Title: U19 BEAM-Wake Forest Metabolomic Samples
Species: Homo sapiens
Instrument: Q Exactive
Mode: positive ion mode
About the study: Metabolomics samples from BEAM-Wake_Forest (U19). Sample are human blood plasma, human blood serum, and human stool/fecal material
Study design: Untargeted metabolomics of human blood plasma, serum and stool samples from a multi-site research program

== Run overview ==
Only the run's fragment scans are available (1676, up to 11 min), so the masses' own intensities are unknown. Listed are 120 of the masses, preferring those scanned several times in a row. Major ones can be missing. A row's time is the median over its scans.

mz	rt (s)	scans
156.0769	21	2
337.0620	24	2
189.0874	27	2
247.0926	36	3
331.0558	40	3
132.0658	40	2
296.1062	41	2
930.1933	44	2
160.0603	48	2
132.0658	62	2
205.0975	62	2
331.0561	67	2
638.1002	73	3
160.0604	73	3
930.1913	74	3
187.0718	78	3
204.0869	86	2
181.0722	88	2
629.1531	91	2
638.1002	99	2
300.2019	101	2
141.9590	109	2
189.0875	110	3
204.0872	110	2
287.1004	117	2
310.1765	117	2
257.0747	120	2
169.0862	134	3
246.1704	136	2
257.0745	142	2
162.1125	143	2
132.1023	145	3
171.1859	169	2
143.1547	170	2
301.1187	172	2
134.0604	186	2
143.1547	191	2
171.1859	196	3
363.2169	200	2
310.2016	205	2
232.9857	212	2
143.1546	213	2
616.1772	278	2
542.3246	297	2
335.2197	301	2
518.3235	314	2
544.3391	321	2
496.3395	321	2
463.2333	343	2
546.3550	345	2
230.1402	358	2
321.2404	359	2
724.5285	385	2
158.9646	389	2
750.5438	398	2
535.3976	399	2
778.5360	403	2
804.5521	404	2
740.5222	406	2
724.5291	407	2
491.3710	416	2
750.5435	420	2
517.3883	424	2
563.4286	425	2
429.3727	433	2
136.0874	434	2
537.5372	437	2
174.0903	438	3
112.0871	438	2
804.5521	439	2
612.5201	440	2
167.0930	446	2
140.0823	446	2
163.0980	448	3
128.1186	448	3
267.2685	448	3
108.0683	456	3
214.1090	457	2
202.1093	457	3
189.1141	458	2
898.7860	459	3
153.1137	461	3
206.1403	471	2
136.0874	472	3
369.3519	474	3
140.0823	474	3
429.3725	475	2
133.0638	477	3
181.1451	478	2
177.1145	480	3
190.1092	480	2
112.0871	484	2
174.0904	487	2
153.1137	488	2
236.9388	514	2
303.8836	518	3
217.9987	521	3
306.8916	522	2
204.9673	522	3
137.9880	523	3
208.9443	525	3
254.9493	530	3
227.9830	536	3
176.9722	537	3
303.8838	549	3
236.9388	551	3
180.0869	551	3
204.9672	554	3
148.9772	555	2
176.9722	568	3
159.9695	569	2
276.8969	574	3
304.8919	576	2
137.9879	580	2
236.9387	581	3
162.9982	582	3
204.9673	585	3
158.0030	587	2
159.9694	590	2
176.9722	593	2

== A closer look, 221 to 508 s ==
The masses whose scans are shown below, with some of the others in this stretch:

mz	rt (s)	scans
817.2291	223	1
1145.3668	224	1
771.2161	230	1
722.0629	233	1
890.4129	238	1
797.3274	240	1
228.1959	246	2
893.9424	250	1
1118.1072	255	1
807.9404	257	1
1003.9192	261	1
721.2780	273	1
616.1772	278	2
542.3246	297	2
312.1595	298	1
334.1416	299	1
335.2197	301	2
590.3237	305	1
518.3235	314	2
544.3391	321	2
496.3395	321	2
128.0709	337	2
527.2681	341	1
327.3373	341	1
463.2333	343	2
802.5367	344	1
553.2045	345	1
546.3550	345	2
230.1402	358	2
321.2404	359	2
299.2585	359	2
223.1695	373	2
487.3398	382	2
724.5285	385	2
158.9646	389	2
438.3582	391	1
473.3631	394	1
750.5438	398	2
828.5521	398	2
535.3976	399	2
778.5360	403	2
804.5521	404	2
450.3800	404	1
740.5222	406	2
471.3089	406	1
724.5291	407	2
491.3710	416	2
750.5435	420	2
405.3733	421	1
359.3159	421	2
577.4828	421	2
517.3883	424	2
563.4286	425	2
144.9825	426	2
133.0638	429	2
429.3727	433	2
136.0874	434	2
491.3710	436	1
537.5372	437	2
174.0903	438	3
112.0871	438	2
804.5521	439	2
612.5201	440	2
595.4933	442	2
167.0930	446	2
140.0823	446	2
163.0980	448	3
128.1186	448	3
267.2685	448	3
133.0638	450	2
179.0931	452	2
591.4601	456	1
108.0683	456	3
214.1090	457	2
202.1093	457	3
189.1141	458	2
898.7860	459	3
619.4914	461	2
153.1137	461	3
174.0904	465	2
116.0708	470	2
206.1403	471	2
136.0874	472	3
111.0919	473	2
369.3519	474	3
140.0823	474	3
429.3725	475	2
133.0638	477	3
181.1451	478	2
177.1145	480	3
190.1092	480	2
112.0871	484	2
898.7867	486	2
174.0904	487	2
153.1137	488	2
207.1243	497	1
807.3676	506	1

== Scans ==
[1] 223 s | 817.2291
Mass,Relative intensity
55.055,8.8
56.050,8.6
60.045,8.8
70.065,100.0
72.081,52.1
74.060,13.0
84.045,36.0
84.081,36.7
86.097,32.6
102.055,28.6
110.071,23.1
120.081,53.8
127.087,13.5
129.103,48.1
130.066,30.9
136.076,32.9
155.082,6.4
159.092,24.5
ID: Fragments with one fitting formula: 159.092 C10H11N2+, 155.082 C7H11N2O2+, 136.076 C8H10NO+, 130.066 C9H8N+, 129.103 C6H13N2O+, 127.087 C6H11N2O+, 120.081 C8H10N+, 110.071 C5H8N3+, 102.055 C4H8NO2+, 86.097 C5H12N+, 84.081 C5H10N+, 84.045 C4H6NO+, 74.060 C3H8NO+, 72.081 C4H10N+, 70.065 C4H8N+, 60.045 C2H6NO+, 56.050 C3H6N+, 55.055 C4H7+. Commonly read as 159.092 (tryptophan immonium), 136.076 (tyrosine immonium), 130.066 (indole methylene), though other structures fit.

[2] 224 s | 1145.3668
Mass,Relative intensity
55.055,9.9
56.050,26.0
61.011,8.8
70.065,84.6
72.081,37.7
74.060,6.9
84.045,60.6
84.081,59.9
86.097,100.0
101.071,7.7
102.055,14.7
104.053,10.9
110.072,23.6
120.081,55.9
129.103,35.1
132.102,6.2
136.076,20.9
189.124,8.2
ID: Fragments with one fitting formula: 136.076 C8H10NO+, 132.102 C6H14NO2+, 129.103 C6H13N2O+, 120.081 C8H10N+, 110.072 C5H8N3+, 102.055 C4H8NO2+, 101.071 C4H9N2O+, 86.097 C5H12N+, 84.081 C5H10N+, 84.045 C4H6NO+, 74.060 C3H8NO+, 72.081 C4H10N+, 70.065 C4H8N+, 56.050 C3H6N+, 55.055 C4H7+. Commonly read as 136.076 (tyrosine immonium), 120.081 (phenylalanine immonium), 110.072 (histidine immonium), though other structures fit.

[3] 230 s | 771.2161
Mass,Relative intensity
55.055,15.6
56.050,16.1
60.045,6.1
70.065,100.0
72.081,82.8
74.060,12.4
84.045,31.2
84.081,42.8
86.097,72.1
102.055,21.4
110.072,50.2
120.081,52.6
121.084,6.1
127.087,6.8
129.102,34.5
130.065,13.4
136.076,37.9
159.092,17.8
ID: Fragments with one fitting formula: 159.092 C10H11N2+, 136.076 C8H10NO+, 130.065 C9H8N+, 129.102 C6H13N2O+, 127.087 C6H11N2O+, 120.081 C8H10N+, 110.072 C5H8N3+, 102.055 C4H8NO2+, 86.097 C5H12N+, 84.081 C5H10N+, 84.045 C4H6NO+, 74.060 C3H8NO+, 72.081 C4H10N+, 70.065 C4H8N+, 60.045 C2H6NO+, 56.050 C3H6N+, 55.055 C4H7+. Commonly read as 159.092 (tryptophan immonium), 136.076 (tyrosine immonium), 120.081 (phenylalanine immonium), though other structures fit.

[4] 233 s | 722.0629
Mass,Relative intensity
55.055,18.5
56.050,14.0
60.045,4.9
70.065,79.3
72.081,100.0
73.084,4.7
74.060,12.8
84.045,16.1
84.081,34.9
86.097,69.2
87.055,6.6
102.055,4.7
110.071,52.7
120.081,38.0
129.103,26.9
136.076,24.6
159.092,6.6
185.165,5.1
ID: Fragments with one fitting formula: 159.092 C10H11N2+, 136.076 C8H10NO+, 129.103 C6H13N2O+, 120.081 C8H10N+, 110.071 C5H8N3+, 87.055 C3H7N2O+, 86.097 C5H12N+, 84.081 C5H10N+, 84.045 C4H6NO+, 74.060 C3H8NO+, 72.081 C4H10N+, 70.065 C4H8N+, 56.050 C3H6N+, 55.055 C4H7+. Commonly read as 136.076 (tyrosine immonium), 120.081 (phenylalanine immonium), 110.071 (histidine immonium), though other structures fit.

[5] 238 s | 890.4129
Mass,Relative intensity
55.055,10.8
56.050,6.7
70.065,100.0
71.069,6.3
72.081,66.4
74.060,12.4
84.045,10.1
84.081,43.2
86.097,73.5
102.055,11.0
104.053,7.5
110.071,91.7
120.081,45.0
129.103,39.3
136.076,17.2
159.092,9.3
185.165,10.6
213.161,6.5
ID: Fragments with one fitting formula: 159.092 C10H11N2+, 136.076 C8H10NO+, 129.103 C6H13N2O+, 120.081 C8H10N+, 110.071 C5H8N3+, 102.055 C4H8NO2+, 86.097 C5H12N+, 84.081 C5H10N+, 84.045 C4H6NO+, 74.060 C3H8NO+, 72.081 C4H10N+, 70.065 C4H8N+, 56.050 C3H6N+. Commonly read as 136.076 (tyrosine immonium), 120.081 (phenylalanine immonium), 110.071 (histidine immonium), though other structures fit.

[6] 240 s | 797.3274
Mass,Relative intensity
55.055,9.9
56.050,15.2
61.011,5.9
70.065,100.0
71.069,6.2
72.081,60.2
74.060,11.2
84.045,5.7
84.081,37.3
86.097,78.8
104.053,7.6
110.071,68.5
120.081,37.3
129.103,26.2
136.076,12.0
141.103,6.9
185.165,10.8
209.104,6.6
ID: Fragments with one fitting formula: 141.103 C7H13N2O+, 136.076 C8H10NO+, 129.103 C6H13N2O+, 120.081 C8H10N+, 110.071 C5H8N3+, 86.097 C5H12N+, 84.081 C5H10N+, 84.045 C4H6NO+, 74.060 C3H8NO+, 72.081 C4H10N+, 70.065 C4H8N+, 56.050 C3H6N+, 55.055 C4H7+. Commonly read as 120.081 (phenylalanine immonium), 110.071 (histidine immonium), 86.097 (leucine or isoleucine immonium), though other structures fit.

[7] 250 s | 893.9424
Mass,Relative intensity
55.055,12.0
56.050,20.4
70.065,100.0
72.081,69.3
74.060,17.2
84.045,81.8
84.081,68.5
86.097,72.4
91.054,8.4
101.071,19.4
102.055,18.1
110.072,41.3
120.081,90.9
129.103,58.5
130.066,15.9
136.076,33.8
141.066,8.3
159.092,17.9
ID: Fragments with one fitting formula: 159.092 C10H11N2+, 141.066 C6H9N2O2+, 136.076 C8H10NO+, 130.066 C9H8N+, 129.103 C6H13N2O+, 120.081 C8H10N+, 110.072 C5H8N3+, 102.055 C4H8NO2+, 101.071 C4H9N2O+, 91.054 C7H7+, 86.097 C5H12N+, 84.081 C5H10N+, 84.045 C4H6NO+, 74.060 C3H8NO+, 72.081 C4H10N+, 70.065 C4H8N+, 56.050 C3H6N+, 55.055 C4H7+. Commonly read as 159.092 (tryptophan immonium), 136.076 (tyrosine immonium), 130.066 (indole methylene), though other structures fit.

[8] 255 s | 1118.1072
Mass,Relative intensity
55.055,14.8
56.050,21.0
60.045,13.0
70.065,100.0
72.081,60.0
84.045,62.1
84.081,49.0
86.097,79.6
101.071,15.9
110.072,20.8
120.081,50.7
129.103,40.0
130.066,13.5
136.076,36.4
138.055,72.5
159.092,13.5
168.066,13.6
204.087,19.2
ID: Fragments with one fitting formula: 168.066 C8H10NO3+, 159.092 C10H11N2+, 138.055 C7H8NO2+, 136.076 C8H10NO+, 130.066 C9H8N+, 129.103 C6H13N2O+, 120.081 C8H10N+, 110.072 C5H8N3+, 101.071 C4H9N2O+, 86.097 C5H12N+, 84.081 C5H10N+, 84.045 C4H6NO+, 72.081 C4H10N+, 70.065 C4H8N+, 60.045 C2H6NO+, 56.050 C3H6N+. Commonly read as 136.076 (tyrosine immonium), 120.081 (phenylalanine immonium), 110.072 (histidine immonium), though other structures fit.

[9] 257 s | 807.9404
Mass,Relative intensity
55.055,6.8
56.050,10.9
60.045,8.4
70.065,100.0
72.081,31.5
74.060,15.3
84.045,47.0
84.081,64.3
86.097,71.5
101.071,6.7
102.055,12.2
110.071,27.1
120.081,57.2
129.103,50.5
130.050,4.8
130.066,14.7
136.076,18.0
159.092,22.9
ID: Fragments with one fitting formula: 159.092 C10H11N2+, 136.076 C8H10NO+, 130.066 C9H8N+, 129.103 C6H13N2O+, 120.081 C8H10N+, 110.071 C5H8N3+, 102.055 C4H8NO2+, 101.071 C4H9N2O+, 86.097 C5H12N+, 84.081 C5H10N+, 84.045 C4H6NO+, 74.060 C3H8NO+, 72.081 C4H10N+, 70.065 C4H8N+, 60.045 C2H6NO+, 56.050 C3H6N+, 55.055 C4H7+. Commonly read as 159.092 (tryptophan immonium), 136.076 (tyrosine immonium), 120.081 (phenylalanine immonium), though other structures fit.

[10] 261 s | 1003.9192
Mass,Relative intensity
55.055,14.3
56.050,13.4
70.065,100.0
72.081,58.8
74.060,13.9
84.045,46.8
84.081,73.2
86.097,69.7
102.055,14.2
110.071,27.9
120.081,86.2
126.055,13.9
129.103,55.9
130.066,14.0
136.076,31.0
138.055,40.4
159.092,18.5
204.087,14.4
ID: Fragments with one fitting formula: 159.092 C10H11N2+, 138.055 C7H8NO2+, 136.076 C8H10NO+, 130.066 C9H8N+, 129.103 C6H13N2O+, 126.055 C6H8NO2+, 120.081 C8H10N+, 110.071 C5H8N3+, 102.055 C4H8NO2+, 86.097 C5H12N+, 84.081 C5H10N+, 84.045 C4H6NO+, 74.060 C3H8NO+, 72.081 C4H10N+, 70.065 C4H8N+, 56.050 C3H6N+, 55.055 C4H7+. Commonly read as 159.092 (tryptophan immonium), 136.076 (tyrosine immonium), 120.081 (phenylalanine immonium), though other structures fit.

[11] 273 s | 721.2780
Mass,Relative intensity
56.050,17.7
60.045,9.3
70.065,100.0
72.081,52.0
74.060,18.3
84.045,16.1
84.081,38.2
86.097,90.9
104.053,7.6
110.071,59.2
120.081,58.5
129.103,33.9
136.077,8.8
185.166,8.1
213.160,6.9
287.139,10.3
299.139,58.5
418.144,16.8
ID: Ranked ion formulas (unconfirmed): C29H45N4O17+ 0.49. Fragments with one fitting formula: 129.103 C6H13N2O+, 120.081 C8H10N+, 110.071 C5H8N3+, 86.097 C5H12N+, 84.081 C5H10N+, 84.045 C4H6NO+, 74.060 C3H8NO+, 72.081 C4H10N+, 70.065 C4H8N+, 60.045 C2H6NO+, 56.050 C3H6N+. Commonly read as 120.081 (phenylalanine immonium), 110.071 (histidine immonium), 86.097 (leucine or isoleucine immonium), though other structures fit.

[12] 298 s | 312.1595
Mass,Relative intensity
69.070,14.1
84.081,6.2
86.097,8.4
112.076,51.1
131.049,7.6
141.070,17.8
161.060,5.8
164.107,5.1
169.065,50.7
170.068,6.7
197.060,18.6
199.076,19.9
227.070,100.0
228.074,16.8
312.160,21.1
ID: [M+H]+ of C19H21NO3, probably Piperettine, O=C(C=CC=CC=Cc1ccc2c(c1)OCO2)N1CCCCC1. Confidence 0.72. Likely class: Benzodioxoles.
Possible structures for C19H21NO3 [M+H]+ (probability):
  Piperettine, O=C(C=CC=CC=Cc1ccc2c(c1)OCO2)N1CCCCC1 (0.72)
  something else (0.28)
Peak formulas, by exact mass:
  m/z 69.070 C5H9+
  m/z 84.081 C5H10N+ tetrahydropyridinium (piperidine type)
  m/z 86.097 C5H12N+ (piece *N1CCCCC1)
  m/z 112.076 C6H10NO+ (piece *C(=O)N1CCCCC1)
  m/z 131.049 C9H7O+
  m/z 141.070 C11H9+
  m/z 161.060 C10H9O2+
  m/z 164.107 C10H14NO+ (piece *C=CC=CC(=O)N1CCCCC1)
  m/z 169.065 C12H9O+
  m/z 197.060 C13H9O2+
  m/z 199.076 C13H11O2+ (piece *C=CC=CC=Cc1ccc2c(c1)OCO2)
  m/z 227.070 C14H11O3+ (piece *C(=O)C=CC=CC=Cc1ccc2c(c1)OCO2)
  m/z 312.160 C19H22NO3+ precursor

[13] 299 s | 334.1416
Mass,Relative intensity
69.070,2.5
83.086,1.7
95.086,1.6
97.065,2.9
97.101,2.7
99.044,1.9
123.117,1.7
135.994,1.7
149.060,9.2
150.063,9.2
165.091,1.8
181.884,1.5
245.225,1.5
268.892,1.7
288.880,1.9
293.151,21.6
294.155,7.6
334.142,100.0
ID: Elutes with scan 12, and the two masses fit one molecule, C19H21NO3, as [M+H]+ there and [M+Na]+ here. So this ion is probably C19H21NNaO3+.

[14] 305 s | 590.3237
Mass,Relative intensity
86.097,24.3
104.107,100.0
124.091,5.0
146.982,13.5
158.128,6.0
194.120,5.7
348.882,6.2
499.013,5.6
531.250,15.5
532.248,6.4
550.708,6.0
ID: A weak lead: LPC 22:6, C30H50NO7P, [M+Na]+. Confidence 0.66.
Peak formulas, by exact mass:
  m/z 86.097 C5H12N+
  m/z 104.107 C5H14NO+
  m/z 146.982 C2H5NaO4P+
  m/z 531.250 C27H41NaO7P+ (C3H9N lost)

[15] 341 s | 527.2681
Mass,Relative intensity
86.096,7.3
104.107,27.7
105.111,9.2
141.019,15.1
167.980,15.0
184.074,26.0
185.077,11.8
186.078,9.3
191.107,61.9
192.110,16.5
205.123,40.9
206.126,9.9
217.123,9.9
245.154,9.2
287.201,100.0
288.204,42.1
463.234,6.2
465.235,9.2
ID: Fragments with one fitting formula: 141.019 C6H5O4+, 104.107 C5H14NO+, 86.096 C5H12N+. Commonly read as 104.107 (choline), though other structures fit.

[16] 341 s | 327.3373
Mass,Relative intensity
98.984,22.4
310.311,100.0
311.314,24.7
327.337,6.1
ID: Ion C20H43N2O+, likely [M+H]+ of C20H42N2O; structure open. This scan alone may not settle the call. Confidence 0.87.
Possible structures for C20H42N2O [M+H]+ (probability):
  N-(2-aminoethyl)octadecanamide, CCCCCCCCCCCCCCCCCC(=O)NCCN (0.14)
  CCCCCCCCCCCCCCCCC(=O)NCCCN (in silico) (0.04)
  something else (0.82)
Peak formulas, by exact mass:
  m/z 310.311 C20H40NO+ (NH3 lost)
  m/z 327.337 C20H43N2O+ precursor

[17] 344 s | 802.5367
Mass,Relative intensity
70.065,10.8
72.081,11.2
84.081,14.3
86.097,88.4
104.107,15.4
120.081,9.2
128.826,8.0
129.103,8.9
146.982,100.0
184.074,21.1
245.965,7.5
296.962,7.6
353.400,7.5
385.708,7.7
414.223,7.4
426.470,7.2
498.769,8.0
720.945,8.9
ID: Likely the lipid PC 36:5 (C44H78NO8P, [M+Na]+). Confidence 0.73.
Peak formulas, by exact mass:
  m/z 70.065 C4H8N+
  m/z 72.081 C4H10N+
  m/z 84.081 C5H10N+
  m/z 86.097 C5H12N+
  m/z 104.107 C5H14NO+
  m/z 120.081 C8H10N+
  m/z 146.982 C2H5NaO4P+

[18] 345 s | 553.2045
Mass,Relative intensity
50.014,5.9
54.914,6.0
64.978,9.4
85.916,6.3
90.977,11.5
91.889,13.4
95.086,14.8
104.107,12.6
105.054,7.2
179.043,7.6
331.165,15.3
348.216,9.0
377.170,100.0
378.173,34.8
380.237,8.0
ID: Fragments with one fitting formula: 104.107 C5H14NO+, 95.086 C7H11+.

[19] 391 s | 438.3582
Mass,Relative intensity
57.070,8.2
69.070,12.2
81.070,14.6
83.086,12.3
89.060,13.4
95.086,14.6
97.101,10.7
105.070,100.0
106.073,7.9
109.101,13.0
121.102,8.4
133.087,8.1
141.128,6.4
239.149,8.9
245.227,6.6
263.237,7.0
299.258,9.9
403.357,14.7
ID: Ion C26H48NO4+, likely [M+NH4]+ of C26H44O4; structure open. Confidence 0.90.
Possible structures for C26H44O4 [M+NH4]+ (probability):
  CCCCCCCCC(O)C(O)CCCCCCCC(=O)OCCc1ccccc1 (in silico) (0.19)
  something else (0.81)
Peak formulas, by exact mass:
  m/z 57.070 C4H9+
  m/z 69.070 C5H9+
  m/z 81.070 C6H9+
  m/z 83.086 C6H11+
  m/z 95.086 C7H11+
  m/z 97.101 C7H13+
  m/z 105.070 C8H9+
  m/z 109.101 C8H13+
  m/z 121.102 C9H13+
  m/z 141.128 C9H17O+
  m/z 245.227 C18H29+
  m/z 263.237 C18H31O+
  m/z 299.258 C18H35O3+

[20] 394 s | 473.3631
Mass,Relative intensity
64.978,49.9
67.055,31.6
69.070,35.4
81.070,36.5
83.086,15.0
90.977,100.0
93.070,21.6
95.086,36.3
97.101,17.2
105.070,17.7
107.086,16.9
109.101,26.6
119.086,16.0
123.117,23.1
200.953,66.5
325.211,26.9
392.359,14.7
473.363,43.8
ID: Best ion formula, uncertain: C30H49O4+. Confidence 0.85.
Peak formulas, by exact mass:
  m/z 67.055 C5H7+
  m/z 69.070 C5H9+
  m/z 81.070 C6H9+
  m/z 83.086 C6H11+
  m/z 93.070 C7H9+
  m/z 95.086 C7H11+
  m/z 97.101 C7H13+
  m/z 105.070 C8H9+
  m/z 107.086 C8H11+
  m/z 109.101 C8H13+
  m/z 119.086 C9H11+
  m/z 123.117 C9H15+
  m/z 473.363 C30H49O4+ precursor

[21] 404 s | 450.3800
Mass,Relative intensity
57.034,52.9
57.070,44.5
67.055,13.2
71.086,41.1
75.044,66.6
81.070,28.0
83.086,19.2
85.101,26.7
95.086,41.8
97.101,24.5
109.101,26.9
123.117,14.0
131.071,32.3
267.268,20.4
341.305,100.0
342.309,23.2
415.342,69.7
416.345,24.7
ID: Tentatively 3-(2,3-Dihydroxypropoxy)-2-hydroxypropyl stearate, CCCCCCCCCCCCCCCCCC(=O)OCC(O)COCC(O)CO or a related isomer (C24H48O6, [M+NH4]+). Confidence 0.53.
Peak formulas, by exact mass:
  m/z 57.034 C3H5O+
  m/z 57.070 C4H9+
  m/z 67.055 C5H7+
  m/z 71.086 C5H11+
  m/z 75.044 C3H7O2+
  m/z 81.070 C6H9+
  m/z 83.086 C6H11+
  m/z 85.101 C6H13+
  m/z 95.086 C7H11+
  m/z 97.101 C7H13+
  m/z 109.101 C8H13+
  m/z 123.117 C9H15+
  m/z 131.071 C6H11O3+
  m/z 341.305 C21H41O3+
  m/z 415.342 C24H47O5+ (H2O + NH3 lost)

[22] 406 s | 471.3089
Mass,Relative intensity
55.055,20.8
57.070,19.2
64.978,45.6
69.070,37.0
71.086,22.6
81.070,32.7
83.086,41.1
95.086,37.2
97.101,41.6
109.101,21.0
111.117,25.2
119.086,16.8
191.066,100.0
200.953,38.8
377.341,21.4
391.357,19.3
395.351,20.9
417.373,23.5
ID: Comes out with scan 21, and together they fit one molecule, C24H48O6, as [M+NH4]+ there and [M+K]+ here. That would make the ion C24H48KO6+.
Peak formulas, by exact mass:
  m/z 55.055 C4H7+
  m/z 57.070 C4H9+
  m/z 69.070 C5H9+
  m/z 71.086 C5H11+
  m/z 81.070 C6H9+
  m/z 83.086 C6H11+
  m/z 95.086 C7H11+
  m/z 97.101 C7H13+
  m/z 109.101 C8H13+
  m/z 111.117 C8H15+
  m/z 119.086 C9H11+

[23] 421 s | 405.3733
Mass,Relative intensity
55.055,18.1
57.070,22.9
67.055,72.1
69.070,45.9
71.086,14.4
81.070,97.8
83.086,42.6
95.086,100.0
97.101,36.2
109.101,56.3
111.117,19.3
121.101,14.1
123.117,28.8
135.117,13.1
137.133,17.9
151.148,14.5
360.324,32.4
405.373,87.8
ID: Ion C27H49O2+, likely [M+H]+ of C27H48O2; structure open. Confidence 0.87. Likely class: Fatty Acyls.
Peak formulas, by exact mass:
  m/z 55.055 C4H7+
  m/z 57.070 C4H9+
  m/z 67.055 C5H7+
  m/z 69.070 C5H9+
  m/z 71.086 C5H11+
  m/z 81.070 C6H9+
  m/z 83.086 C6H11+
  m/z 95.086 C7H11+
  m/z 97.101 C7H13+
  m/z 109.101 C8H13+
  m/z 111.117 C8H15+
  m/z 121.101 C9H13+
  m/z 123.117 C9H15+
  m/z 135.117 C10H15+
  m/z 137.133 C10H17+
  m/z 151.148 C11H19+
  m/z 405.373 C27H49O2+ precursor

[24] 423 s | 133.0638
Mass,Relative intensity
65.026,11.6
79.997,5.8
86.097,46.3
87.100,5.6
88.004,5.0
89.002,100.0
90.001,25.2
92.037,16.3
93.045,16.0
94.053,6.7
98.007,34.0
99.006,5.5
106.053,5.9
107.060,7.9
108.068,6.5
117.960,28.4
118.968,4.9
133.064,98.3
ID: Fragments with one fitting formula: 93.045 C5H5N2+, 86.097 C5H12N+. Commonly read as 86.097 (leucine or isoleucine immonium), though other structures fit.

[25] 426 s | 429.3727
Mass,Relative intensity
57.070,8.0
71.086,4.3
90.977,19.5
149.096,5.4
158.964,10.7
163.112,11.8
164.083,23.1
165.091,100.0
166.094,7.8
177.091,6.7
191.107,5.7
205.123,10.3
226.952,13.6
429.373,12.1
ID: Ion C29H49O2+, likely [M+H]+ of C29H48O2; structure open. Confidence 0.77. Likely class: Prenol lipids.
Possible structures (probability):
  Cc1c(C)c2c(c(C)c1O)CCC(C)(C=CCC(C)CCCC(C)CCCC(C)C)O2 as [M+H]+ (0.13)
  Cc1c(C)c2c(c(C)c1O)CCC(C)(CCCC(C)CCCC(C)CCCC(C)(C)O)O2 as [M+H-H2O]+ (0.07)
  13-hydroxy-alpha-tocopherol, Cc1c(C)c2c(c(C)c1O)CCC(C)(CCCC(C)CCCC(C)CCCC(C)CO)O2 as [M+H-H2O]+ (0.04)
  something else (0.76)
Peak formulas, by exact mass:
  m/z 57.070 C4H9+
  m/z 71.086 C5H11+
  m/z 149.096 C10H13O+
  m/z 163.112 C11H15O+
  m/z 164.083 C10H12O2+•
  m/z 165.091 C10H13O2+
  m/z 177.091 C11H13O2+
  m/z 191.107 C12H15O2+
  m/z 205.123 C13H17O2+
  m/z 429.373 C29H49O2+ precursor

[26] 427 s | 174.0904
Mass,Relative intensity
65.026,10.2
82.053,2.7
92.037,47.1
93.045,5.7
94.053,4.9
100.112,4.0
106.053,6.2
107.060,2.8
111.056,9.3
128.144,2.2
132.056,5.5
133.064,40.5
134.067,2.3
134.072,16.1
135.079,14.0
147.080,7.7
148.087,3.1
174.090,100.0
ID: Neutral losses: HCN to 147.080. Fragments with one fitting formula: 134.072 C7H8N3+, 132.056 C7H6N3+, 107.060 C6H7N2+, 100.112 C6H14N+.

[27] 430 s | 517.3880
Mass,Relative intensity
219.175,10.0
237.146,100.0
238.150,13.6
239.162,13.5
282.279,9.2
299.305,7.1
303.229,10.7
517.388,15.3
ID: Best ion formula, uncertain: C32H53O5+. This scan alone may not settle the call.

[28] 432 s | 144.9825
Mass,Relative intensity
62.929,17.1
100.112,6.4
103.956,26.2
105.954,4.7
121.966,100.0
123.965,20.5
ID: Likely inorganic or metal-containing ion. Confidence 0.80.

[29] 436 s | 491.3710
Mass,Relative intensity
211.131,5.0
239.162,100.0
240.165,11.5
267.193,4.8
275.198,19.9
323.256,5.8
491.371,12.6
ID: Unassigned.

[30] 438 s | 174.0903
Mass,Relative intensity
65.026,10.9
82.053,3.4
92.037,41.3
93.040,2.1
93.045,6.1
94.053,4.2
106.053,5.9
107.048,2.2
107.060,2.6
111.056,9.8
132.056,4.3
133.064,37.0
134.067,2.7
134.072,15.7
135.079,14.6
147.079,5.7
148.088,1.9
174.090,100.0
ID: Neutral losses: HCN to 147.079. Fragments with one fitting formula: 134.072 C7H8N3+, 132.056 C7H6N3+, 107.060 C6H7N2+.

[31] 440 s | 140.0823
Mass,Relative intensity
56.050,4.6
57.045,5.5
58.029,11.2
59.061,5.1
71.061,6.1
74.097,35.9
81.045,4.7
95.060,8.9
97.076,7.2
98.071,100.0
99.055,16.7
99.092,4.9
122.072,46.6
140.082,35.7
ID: Ion C6H10N3O+, likely [M+H]+ of C6H9N3O; structure open. Confidence 0.83.
Peak formulas, by exact mass:
  m/z 56.050 C3H6N+ (C3H4N2O lost)
  m/z 57.045 C2H5N2+ (C4H5NO lost)
  m/z 58.029 C2H4NO+ (C4H6N2 lost)
  m/z 59.061 C2H7N2+ (C4H3NO lost)
  m/z 71.061 C3H7N2+ (C3H3NO lost)
  m/z 81.045 C4H5N2+ (C2H5NO lost)
  m/z 95.060 C5H7N2+ (CH3NO lost)
  m/z 97.076 C5H9N2+ (HNCO lost)
  m/z 98.071 C4H8N3+ (C2H2O lost)
  m/z 99.055 C4H7N2O+ (C2H3N lost)
  m/z 122.072 C6H8N3+ (H2O lost)
  m/z 140.082 C6H10N3O+ precursor

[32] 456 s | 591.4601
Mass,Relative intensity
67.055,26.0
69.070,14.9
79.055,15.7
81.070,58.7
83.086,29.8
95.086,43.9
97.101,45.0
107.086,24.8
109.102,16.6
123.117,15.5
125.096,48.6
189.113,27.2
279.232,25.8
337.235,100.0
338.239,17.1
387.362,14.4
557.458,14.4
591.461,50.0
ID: Ranked ion formulas (unconfirmed): C34H64NaO6+ 0.14. Fragments with one fitting formula: 125.096 C8H13O+, 123.117 C9H15+, 109.102 C8H13+, 107.086 C8H11+, 97.101 C7H13+, 95.086 C7H11+, 83.086 C6H11+, 81.070 C6H9+, 79.055 C6H7+, 69.070 C5H9+, 67.055 C5H7+.

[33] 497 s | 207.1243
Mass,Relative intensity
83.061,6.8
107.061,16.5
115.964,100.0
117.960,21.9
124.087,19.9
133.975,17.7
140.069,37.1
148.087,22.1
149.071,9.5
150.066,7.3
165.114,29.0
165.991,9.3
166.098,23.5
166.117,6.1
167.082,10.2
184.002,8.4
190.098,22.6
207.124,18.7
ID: Best ion formula, uncertain: C10H15N4O+. Confidence 0.63.
Peak formulas, by exact mass:
  m/z 83.061 C4H7N2+
  m/z 107.061 C6H7N2+
  m/z 124.087 C6H10N3+ (C4H5NO lost)
  m/z 140.069 C5H8N4O+•
  m/z 148.087 C8H10N3+ (C2H5NO lost)
  m/z 149.071 C8H9N2O+ (C2H6N2 lost)
  m/z 150.066 C7H8N3O+ (C3H7N lost)
  m/z 165.114 C8H13N4+ (C2H2O lost)
  m/z 166.098 C8H12N3O+ (C2H3N lost)
  m/z 190.098 C10H12N3O+ (NH3 lost)
  m/z 207.124 C10H15N4O+ precursor

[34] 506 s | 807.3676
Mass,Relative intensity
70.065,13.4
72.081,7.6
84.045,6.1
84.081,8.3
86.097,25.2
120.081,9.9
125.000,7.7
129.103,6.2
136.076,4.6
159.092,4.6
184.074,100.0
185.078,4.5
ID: Fragments with one fitting formula: 129.103 C6H13N2O+, 120.081 C8H10N+, 86.097 C5H12N+, 84.081 C5H10N+, 84.045 C4H6NO+, 72.081 C4H10N+, 70.065 C4H8N+.

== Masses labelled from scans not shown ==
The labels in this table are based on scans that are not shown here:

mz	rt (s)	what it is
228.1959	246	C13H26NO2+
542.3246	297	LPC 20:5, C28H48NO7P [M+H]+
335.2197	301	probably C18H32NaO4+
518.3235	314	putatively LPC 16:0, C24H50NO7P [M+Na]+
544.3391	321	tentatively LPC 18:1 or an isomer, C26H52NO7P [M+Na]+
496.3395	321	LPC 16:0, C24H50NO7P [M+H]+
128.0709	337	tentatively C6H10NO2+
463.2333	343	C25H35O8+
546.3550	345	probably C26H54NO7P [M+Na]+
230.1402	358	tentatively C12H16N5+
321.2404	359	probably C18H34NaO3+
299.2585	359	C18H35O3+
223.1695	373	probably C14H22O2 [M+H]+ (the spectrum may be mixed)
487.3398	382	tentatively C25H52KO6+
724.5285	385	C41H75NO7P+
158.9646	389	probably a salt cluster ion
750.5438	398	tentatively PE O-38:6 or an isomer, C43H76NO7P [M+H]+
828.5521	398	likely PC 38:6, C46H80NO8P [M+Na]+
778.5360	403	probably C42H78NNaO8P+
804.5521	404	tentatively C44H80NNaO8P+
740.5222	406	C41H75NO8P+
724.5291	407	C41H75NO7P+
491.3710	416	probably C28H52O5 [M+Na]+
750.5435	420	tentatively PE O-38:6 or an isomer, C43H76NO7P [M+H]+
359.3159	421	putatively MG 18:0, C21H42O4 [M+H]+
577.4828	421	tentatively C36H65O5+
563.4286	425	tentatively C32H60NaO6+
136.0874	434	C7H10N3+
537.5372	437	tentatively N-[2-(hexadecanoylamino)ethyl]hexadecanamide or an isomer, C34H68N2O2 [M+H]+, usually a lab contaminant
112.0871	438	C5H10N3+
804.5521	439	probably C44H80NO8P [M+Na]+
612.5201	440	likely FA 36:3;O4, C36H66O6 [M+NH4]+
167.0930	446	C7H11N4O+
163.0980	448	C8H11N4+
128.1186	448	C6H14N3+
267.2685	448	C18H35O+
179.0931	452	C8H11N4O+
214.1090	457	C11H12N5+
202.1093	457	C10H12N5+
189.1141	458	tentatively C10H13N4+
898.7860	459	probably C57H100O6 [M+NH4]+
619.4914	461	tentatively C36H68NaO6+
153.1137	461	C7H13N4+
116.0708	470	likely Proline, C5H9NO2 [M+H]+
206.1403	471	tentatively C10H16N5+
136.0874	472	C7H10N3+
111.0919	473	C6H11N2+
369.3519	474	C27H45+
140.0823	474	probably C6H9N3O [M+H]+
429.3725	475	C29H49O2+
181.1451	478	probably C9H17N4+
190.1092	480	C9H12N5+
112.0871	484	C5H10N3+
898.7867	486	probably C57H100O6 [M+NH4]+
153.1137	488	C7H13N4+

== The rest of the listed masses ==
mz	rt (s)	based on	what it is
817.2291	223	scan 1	not assigned
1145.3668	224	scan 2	not assigned
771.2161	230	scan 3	not assigned
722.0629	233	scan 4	not assigned
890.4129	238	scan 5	not assigned
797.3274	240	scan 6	not assigned
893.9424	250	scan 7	not assigned
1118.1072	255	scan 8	not assigned
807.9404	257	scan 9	not assigned
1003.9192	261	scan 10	not assigned
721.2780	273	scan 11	not assigned
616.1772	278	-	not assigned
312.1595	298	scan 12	likely Piperettine, C19H21NO3 [M+H]+
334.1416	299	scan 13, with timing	probably [M+Na]+ of the molecule that gives 312.1595 (likely Piperettine)
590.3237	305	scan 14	tentatively LPC 22:6, C30H50NO7P [M+Na]+
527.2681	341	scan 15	not assigned
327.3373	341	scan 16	probably C20H42N2O [M+H]+
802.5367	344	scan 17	likely PC 36:5, C44H78NO8P [M+Na]+
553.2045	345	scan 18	not assigned
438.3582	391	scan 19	probably C26H44O4 [M+NH4]+
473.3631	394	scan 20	tentatively C30H49O4+
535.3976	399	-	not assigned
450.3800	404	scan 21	tentatively 3-(2,3-Dihydroxypropoxy)-2-hydroxypropyl stearate or an isomer, C24H48O6 [M+NH4]+, usually a lab contaminant
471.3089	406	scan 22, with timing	probably [M+K]+ of the molecule that gives 450.3800 (C24H48O6), usually a lab contaminant
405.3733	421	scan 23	probably C27H48O2 [M+H]+
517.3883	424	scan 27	tentatively C32H53O5+
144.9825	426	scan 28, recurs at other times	probably an inorganic or metal-containing ion (perhaps background, or a peak's tail)
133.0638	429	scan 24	not assigned
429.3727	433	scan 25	probably C29H48O2 [M+H]+
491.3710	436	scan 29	not assigned
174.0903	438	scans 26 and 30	not assigned
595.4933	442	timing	probably [M+H]+ of the molecule that gives 612.5201 (likely FA 36:3;O4)
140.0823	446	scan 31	probably C6H9N3O [M+H]+
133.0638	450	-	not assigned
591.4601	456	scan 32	not assigned
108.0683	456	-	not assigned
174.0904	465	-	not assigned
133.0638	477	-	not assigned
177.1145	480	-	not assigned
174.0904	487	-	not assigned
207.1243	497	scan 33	tentatively C10H15N4O+
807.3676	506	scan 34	not assigned

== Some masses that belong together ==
- At 298 s, 2 masses probably come from one molecule, likely Piperettine (C19H21NO3): 312.1595 [M+H]+ and 334.1416 [M+Na]+.
- At 404 s, 2 masses probably come from one molecule, tentatively 3-(2,3-Dihydroxypropoxy)-2-hydroxypropyl stearate or an isomer (C24H48O6), usually a lab contaminant: 450.3800 [M+NH4]+ and 471.3089 [M+K]+.
- At 440 s, 2 masses probably come from one molecule, likely FA 36:3;O4 (C36H66O6): 612.5201 [M+NH4]+ and 595.4933 [M+H]+.